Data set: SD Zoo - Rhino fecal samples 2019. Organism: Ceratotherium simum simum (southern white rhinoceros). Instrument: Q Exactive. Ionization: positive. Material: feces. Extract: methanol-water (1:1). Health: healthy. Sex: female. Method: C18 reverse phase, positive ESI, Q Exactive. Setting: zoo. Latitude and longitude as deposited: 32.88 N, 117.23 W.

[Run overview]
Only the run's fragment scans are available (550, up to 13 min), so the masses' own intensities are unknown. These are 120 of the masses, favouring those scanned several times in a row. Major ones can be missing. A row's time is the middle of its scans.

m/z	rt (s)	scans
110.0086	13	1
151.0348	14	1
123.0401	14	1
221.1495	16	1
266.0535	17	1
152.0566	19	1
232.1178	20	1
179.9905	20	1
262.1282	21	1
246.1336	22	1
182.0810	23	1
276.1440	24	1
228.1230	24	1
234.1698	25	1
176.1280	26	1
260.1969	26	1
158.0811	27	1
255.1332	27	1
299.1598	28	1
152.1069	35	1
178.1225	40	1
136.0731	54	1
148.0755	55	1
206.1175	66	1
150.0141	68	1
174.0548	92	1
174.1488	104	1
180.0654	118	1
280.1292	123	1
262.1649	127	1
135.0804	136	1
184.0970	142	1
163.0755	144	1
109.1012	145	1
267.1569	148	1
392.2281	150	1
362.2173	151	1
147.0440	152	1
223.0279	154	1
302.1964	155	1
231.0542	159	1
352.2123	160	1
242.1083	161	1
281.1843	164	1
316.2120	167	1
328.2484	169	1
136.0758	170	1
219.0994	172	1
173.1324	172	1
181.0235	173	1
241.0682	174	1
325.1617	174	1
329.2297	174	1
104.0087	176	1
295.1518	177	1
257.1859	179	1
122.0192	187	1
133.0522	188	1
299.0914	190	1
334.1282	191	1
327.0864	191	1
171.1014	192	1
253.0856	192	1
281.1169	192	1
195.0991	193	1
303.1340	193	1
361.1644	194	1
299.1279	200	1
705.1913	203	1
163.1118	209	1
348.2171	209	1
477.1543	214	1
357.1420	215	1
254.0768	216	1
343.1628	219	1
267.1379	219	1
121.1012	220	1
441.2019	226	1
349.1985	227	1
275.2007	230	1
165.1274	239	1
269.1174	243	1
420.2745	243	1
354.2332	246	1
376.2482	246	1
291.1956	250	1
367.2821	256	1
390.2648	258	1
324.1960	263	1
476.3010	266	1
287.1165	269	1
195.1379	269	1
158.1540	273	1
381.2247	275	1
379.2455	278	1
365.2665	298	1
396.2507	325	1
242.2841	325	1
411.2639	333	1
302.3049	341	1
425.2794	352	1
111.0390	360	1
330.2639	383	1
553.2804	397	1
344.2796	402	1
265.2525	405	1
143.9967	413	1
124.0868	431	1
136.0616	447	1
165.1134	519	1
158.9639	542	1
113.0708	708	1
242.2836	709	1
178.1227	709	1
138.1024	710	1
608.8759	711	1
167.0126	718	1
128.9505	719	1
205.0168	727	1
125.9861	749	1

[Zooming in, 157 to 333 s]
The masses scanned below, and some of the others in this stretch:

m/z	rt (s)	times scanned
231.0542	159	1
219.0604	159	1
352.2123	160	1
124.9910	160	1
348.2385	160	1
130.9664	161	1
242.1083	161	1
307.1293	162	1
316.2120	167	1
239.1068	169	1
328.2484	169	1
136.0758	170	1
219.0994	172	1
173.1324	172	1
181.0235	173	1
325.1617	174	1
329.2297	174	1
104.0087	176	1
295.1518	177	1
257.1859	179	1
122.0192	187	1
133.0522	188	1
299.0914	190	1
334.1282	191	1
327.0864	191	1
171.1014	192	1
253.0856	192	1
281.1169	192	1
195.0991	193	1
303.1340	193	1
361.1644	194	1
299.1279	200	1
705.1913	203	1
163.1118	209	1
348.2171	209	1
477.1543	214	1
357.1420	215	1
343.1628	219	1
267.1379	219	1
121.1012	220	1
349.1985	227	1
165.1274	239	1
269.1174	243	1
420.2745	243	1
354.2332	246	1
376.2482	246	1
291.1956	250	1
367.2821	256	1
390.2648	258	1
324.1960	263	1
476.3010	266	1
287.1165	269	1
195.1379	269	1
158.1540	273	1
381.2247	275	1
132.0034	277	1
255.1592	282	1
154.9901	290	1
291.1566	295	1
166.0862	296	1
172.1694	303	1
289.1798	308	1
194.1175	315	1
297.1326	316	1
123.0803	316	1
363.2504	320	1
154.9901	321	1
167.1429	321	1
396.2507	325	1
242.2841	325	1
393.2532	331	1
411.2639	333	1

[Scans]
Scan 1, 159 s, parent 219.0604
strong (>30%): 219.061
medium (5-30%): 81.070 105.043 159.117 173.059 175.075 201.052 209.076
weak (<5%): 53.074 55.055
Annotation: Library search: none. Formula: undetermined.

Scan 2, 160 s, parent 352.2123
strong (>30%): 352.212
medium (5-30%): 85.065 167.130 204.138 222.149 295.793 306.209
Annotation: Likely formula C19H29NO5 ([M+H]+, ion C19H30NO5+).
Assigned peaks: m/z 352.212 precursor; m/z 222.149 C13H20NO2+; m/z 204.138 C13H18NO+; m/z 85.065 C5H9O+

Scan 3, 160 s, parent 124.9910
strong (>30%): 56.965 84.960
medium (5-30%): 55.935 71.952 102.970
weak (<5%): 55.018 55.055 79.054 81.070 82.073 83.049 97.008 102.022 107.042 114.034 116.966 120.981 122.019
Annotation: Likely inorganic or metal-containing ion.

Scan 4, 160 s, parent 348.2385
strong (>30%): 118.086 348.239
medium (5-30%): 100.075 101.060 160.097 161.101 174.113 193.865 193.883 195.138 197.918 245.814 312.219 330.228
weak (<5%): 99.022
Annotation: Ion formula probably C17H34NO6+.
Assigned peaks: m/z 348.239 precursor; m/z 330.228 C17H32NO5+; m/z 174.113 C8H16NO3+; m/z 160.097 C7H14NO3+; m/z 118.086 C5H12NO2+; m/z 101.060 C5H9O2+; m/z 100.075 C5H10NO+

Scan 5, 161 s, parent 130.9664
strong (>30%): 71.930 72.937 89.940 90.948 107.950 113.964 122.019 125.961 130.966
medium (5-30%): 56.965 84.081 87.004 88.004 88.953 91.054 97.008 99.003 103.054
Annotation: Likely inorganic or metal-containing ion.

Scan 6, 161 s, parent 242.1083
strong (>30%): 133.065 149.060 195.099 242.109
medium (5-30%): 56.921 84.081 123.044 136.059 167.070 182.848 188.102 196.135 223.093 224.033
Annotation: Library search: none. Formula: undetermined.

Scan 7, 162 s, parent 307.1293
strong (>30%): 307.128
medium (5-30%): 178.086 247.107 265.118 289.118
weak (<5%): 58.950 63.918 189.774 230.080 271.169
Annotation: Likely formula C15H18N2O5 ([M+H]+, ion C15H19N2O5+).
Assigned peaks: m/z 307.128 precursor; m/z 289.118 C15H17N2O4+; m/z 265.118 C13H17N2O4+; m/z 247.107 C13H15N2O3+; m/z 178.086 C10H12NO2+

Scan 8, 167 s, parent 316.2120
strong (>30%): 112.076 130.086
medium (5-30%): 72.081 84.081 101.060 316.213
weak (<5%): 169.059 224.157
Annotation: Likely formula C16H29NO5 ([M+H]+, ion C16H30NO5+).
Assigned peaks: m/z 316.213 precursor; m/z 130.086 C6H12NO2+; m/z 112.076 C6H10NO+; m/z 101.060 C5H9O2+; m/z 84.081 C5H10N+; m/z 72.081 C4H10N+

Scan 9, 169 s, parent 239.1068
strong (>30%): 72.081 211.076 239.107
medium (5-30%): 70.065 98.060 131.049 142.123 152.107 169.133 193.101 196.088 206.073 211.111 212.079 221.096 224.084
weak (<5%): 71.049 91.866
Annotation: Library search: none. Formula: undetermined. Precursor loses H2O to 221.096, CO to 211.111, C2H4 to 211.076, CH2O2 to 193.101. By mass alone: 142.123 C8H16NO+, 72.081 C4H10N+, 70.065 C4H8N+.

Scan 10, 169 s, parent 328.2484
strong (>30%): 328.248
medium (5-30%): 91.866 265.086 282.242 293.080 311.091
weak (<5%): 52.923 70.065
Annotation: Ion formula probably C18H34NO4+.

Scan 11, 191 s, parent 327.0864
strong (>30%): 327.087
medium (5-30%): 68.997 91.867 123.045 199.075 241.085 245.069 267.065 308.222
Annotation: Ion formula probably C18H15O6+.
Assigned peaks: m/z 327.087 precursor; m/z 267.065 C16H11O4+; m/z 241.085 C15H13O3+; m/z 199.075 C13H11O2+; m/z 68.997 C3HO2+

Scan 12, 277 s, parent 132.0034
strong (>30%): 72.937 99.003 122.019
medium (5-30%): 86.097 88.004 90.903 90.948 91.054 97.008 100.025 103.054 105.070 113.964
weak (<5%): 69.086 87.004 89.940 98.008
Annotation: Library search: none. Formula: undetermined.

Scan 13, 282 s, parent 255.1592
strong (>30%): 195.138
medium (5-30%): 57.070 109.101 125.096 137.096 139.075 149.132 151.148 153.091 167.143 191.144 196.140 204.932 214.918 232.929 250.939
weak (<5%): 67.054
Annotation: Likely formula C14H22O4 ([M+H]+, ion C14H23O4+).
Assigned peaks: m/z 195.138 C12H19O2+; m/z 167.143 C11H19O+; m/z 153.091 C9H13O2+; m/z 151.148 C11H19+; m/z 149.132 C11H17+; m/z 139.075 C8H11O2+; m/z 137.096 C9H13O+; m/z 125.096 C8H13O+; m/z 109.101 C8H13+; m/z 67.054 C5H7+; m/z 57.070 C4H9+

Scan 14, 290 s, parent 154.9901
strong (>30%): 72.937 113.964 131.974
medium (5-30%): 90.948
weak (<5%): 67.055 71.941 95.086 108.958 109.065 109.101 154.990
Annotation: Likely inorganic or metal-containing ion.

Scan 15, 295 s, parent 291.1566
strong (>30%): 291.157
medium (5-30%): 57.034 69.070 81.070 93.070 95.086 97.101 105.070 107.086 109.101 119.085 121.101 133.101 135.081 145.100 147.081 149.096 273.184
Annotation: Likely formula C15H24O4 ([M+Na]+, ion C15H24NaO4+).
Assigned peaks: m/z 291.157 precursor; m/z 149.096 C10H13O+; m/z 147.081 C10H11O+; m/z 145.100 C11H13+; m/z 135.081 C9H11O+; m/z 133.101 C10H13+; m/z 121.101 C9H13+; m/z 119.085 C9H11+; m/z 109.101 C8H13+; m/z 107.086 C8H11+; m/z 105.070 C8H9+; m/z 97.101 C7H13+; m/z 95.086 C7H11+; m/z 93.070 C7H9+; m/z 81.070 C6H9+; m/z 69.070 C5H9+; m/z 57.034 C3H5O+

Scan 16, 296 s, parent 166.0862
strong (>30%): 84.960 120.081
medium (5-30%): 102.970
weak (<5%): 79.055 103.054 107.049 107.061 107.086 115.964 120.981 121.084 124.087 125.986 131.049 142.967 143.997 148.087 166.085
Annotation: Likely Phenylalanine, NC(Cc1ccccc1)C(=O)O (C9H11NO2, [M+H]+).
Assigned peaks: m/z 166.085 precursor; m/z 120.081 C8H10N+ phenylalanine immonium
Chance of each structure for C9H11NO2 [M+H]+: Phenylalanine, NC(Cc1ccccc1)C(=O)O, p=0.83; none of these, p=0.17

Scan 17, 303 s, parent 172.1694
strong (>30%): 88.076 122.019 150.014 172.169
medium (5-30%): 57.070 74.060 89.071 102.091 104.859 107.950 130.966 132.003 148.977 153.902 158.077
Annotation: Likely formula C10H21NO ([M+H]+, ion C10H22NO+). Some main peaks are unassigned, so the spectrum may be mixed.

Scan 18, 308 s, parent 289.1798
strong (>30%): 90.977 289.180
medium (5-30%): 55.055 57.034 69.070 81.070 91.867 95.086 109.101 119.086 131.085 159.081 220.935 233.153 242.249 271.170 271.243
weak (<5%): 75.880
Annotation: The ion is C18H25O3+. This scan alone may not settle the call. Some main peaks are unassigned, so the spectrum may be mixed.

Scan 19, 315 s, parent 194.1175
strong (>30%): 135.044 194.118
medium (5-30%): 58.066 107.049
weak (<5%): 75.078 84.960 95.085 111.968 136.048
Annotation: Tentatively (4-carboxyphenyl)methyl-trimethylazanium, C[N+](C)(C)Cc1ccc(C(=O)O)cc1 (C11H16NO2, [M]+).
Assigned peaks: m/z 194.118 precursor; m/z 135.044 C8H7O2+; m/z 107.049 C7H7O+; m/z 58.066 C3H8N+
Chance of each structure for C11H16NO2 [M]+: (4-carboxyphenyl)methyl-trimethylazanium, C[N+](C)(C)Cc1ccc(C(=O)O)cc1, p=0.58; (3-carboxyphenyl)methyl-trimethylazanium, C[N+](C)(C)Cc1cccc(C(=O)O)c1, p=0.06; none of these, p=0.36

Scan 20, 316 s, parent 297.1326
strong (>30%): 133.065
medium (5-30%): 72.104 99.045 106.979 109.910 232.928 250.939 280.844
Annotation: Likely formula C15H20O6 ([M+H]+, ion C15H21O6+).
Assigned peaks: m/z 133.065 C9H9O+; m/z 99.045 C5H7O2+

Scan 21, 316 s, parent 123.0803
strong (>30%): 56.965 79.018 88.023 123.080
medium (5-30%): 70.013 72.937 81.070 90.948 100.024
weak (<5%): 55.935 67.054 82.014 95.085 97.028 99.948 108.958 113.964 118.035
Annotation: Likely formula C8H10O ([M+H]+, ion C8H11O+). Some main peaks are unassigned, so the spectrum may be mixed.

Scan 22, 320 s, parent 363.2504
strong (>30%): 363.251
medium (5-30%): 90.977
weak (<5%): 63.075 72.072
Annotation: The ion is C20H36NaO4+. This scan alone may not settle the call.

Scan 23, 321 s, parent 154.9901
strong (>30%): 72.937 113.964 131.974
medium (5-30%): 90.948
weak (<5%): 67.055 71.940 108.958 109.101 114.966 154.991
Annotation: Likely inorganic or metal-containing ion.

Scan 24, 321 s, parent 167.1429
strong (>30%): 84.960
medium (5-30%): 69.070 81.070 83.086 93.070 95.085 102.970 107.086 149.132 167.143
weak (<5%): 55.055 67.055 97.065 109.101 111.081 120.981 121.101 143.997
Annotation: The ion is C11H19O+. Some main peaks are unassigned, so the spectrum may be mixed.

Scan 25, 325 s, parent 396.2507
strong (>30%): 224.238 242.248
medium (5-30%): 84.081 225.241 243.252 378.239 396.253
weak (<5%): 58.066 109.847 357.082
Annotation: Likely formula C18H38NO6P ([M+H]+, ion C18H39NO6P+).
Assigned peaks: m/z 396.253 precursor; m/z 378.239 C18H37NO5P+; m/z 242.248 C15H32NO+; m/z 224.238 C15H30N+; m/z 84.081 C5H10N+; m/z 58.066 C3H8N+

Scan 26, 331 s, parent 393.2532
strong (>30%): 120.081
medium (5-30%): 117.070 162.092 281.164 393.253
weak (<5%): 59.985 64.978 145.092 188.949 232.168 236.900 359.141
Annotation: Likely formula C25H32N2O2 ([M+H]+, ion C25H33N2O2+).
Assigned peaks: m/z 393.253 precursor; m/z 281.164 C18H21N2O+; m/z 162.092 C10H12NO+; m/z 120.081 C8H10N+; m/z 117.070 C9H9+

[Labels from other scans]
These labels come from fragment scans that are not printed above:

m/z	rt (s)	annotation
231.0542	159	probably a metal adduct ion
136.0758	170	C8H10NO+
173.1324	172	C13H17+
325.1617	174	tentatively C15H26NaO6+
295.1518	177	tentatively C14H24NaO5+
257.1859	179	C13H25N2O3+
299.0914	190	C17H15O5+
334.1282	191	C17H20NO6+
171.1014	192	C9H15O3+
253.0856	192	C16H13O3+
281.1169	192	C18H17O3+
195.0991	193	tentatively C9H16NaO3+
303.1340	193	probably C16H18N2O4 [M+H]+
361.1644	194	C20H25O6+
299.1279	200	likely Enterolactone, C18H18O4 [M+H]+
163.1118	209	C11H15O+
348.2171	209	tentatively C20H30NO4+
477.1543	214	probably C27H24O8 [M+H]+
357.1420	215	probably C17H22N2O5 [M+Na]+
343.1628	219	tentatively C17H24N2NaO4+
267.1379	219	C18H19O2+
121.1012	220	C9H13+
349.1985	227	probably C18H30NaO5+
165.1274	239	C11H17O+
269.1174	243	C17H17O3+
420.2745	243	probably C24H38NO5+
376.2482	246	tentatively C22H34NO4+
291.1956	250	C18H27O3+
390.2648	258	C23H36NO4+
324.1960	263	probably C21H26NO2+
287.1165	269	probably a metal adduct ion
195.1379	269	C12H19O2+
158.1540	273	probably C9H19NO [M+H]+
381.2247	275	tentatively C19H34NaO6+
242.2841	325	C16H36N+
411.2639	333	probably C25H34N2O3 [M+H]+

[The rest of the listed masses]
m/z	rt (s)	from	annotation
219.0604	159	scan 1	no label
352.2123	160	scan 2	probably C19H29NO5 [M+H]+
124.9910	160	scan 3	probably an inorganic or metal-containing ion
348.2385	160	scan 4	tentatively C17H34NO6+
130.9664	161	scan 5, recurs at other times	probably an inorganic or metal-containing ion (perhaps background, or a peak's tail)
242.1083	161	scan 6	no label
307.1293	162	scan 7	probably C15H18N2O5 [M+H]+
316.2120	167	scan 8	probably C16H29NO5 [M+H]+
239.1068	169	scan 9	no label
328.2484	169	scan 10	tentatively C18H34NO4+
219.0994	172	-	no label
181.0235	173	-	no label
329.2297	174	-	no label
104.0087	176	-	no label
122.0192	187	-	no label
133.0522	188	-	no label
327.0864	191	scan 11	tentatively C18H15O6+
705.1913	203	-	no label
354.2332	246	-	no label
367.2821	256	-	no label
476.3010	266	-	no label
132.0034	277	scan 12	no label
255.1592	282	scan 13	probably C14H22O4 [M+H]+
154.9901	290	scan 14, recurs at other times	probably an inorganic or metal-containing ion (perhaps background, or a peak's tail)
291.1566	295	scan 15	probably C15H24O4 [M+Na]+
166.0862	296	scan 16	likely Phenylalanine, C9H11NO2 [M+H]+
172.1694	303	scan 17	probably C10H21NO [M+H]+ (the spectrum may be mixed)
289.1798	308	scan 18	probably C18H25O3+ (the spectrum may be mixed)
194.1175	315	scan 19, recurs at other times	tentatively (4-carboxyphenyl)methyl-trimethylazanium, C11H16NO2 [M]+, usually a lab contaminant (perhaps background, or a peak's tail)
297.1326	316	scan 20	probably C15H20O6 [M+H]+
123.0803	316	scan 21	probably C8H10O [M+H]+ (the spectrum may be mixed)
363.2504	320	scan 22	probably C20H36NaO4+
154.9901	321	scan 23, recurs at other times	probably an inorganic or metal-containing ion (perhaps background, or a peak's tail)
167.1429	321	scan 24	probably C11H19O+ (the spectrum may be mixed)
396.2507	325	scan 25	probably C18H38NO6P [M+H]+
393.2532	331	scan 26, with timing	probably [M+H-H2O]+ of the molecule that gives 411.2639 (C25H34N2O3)

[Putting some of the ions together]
- At 333 s, 2 masses probably come from one molecule, C25H34N2O3: 411.2639 [M+H]+ and 393.2532 [M+H-H2O]+.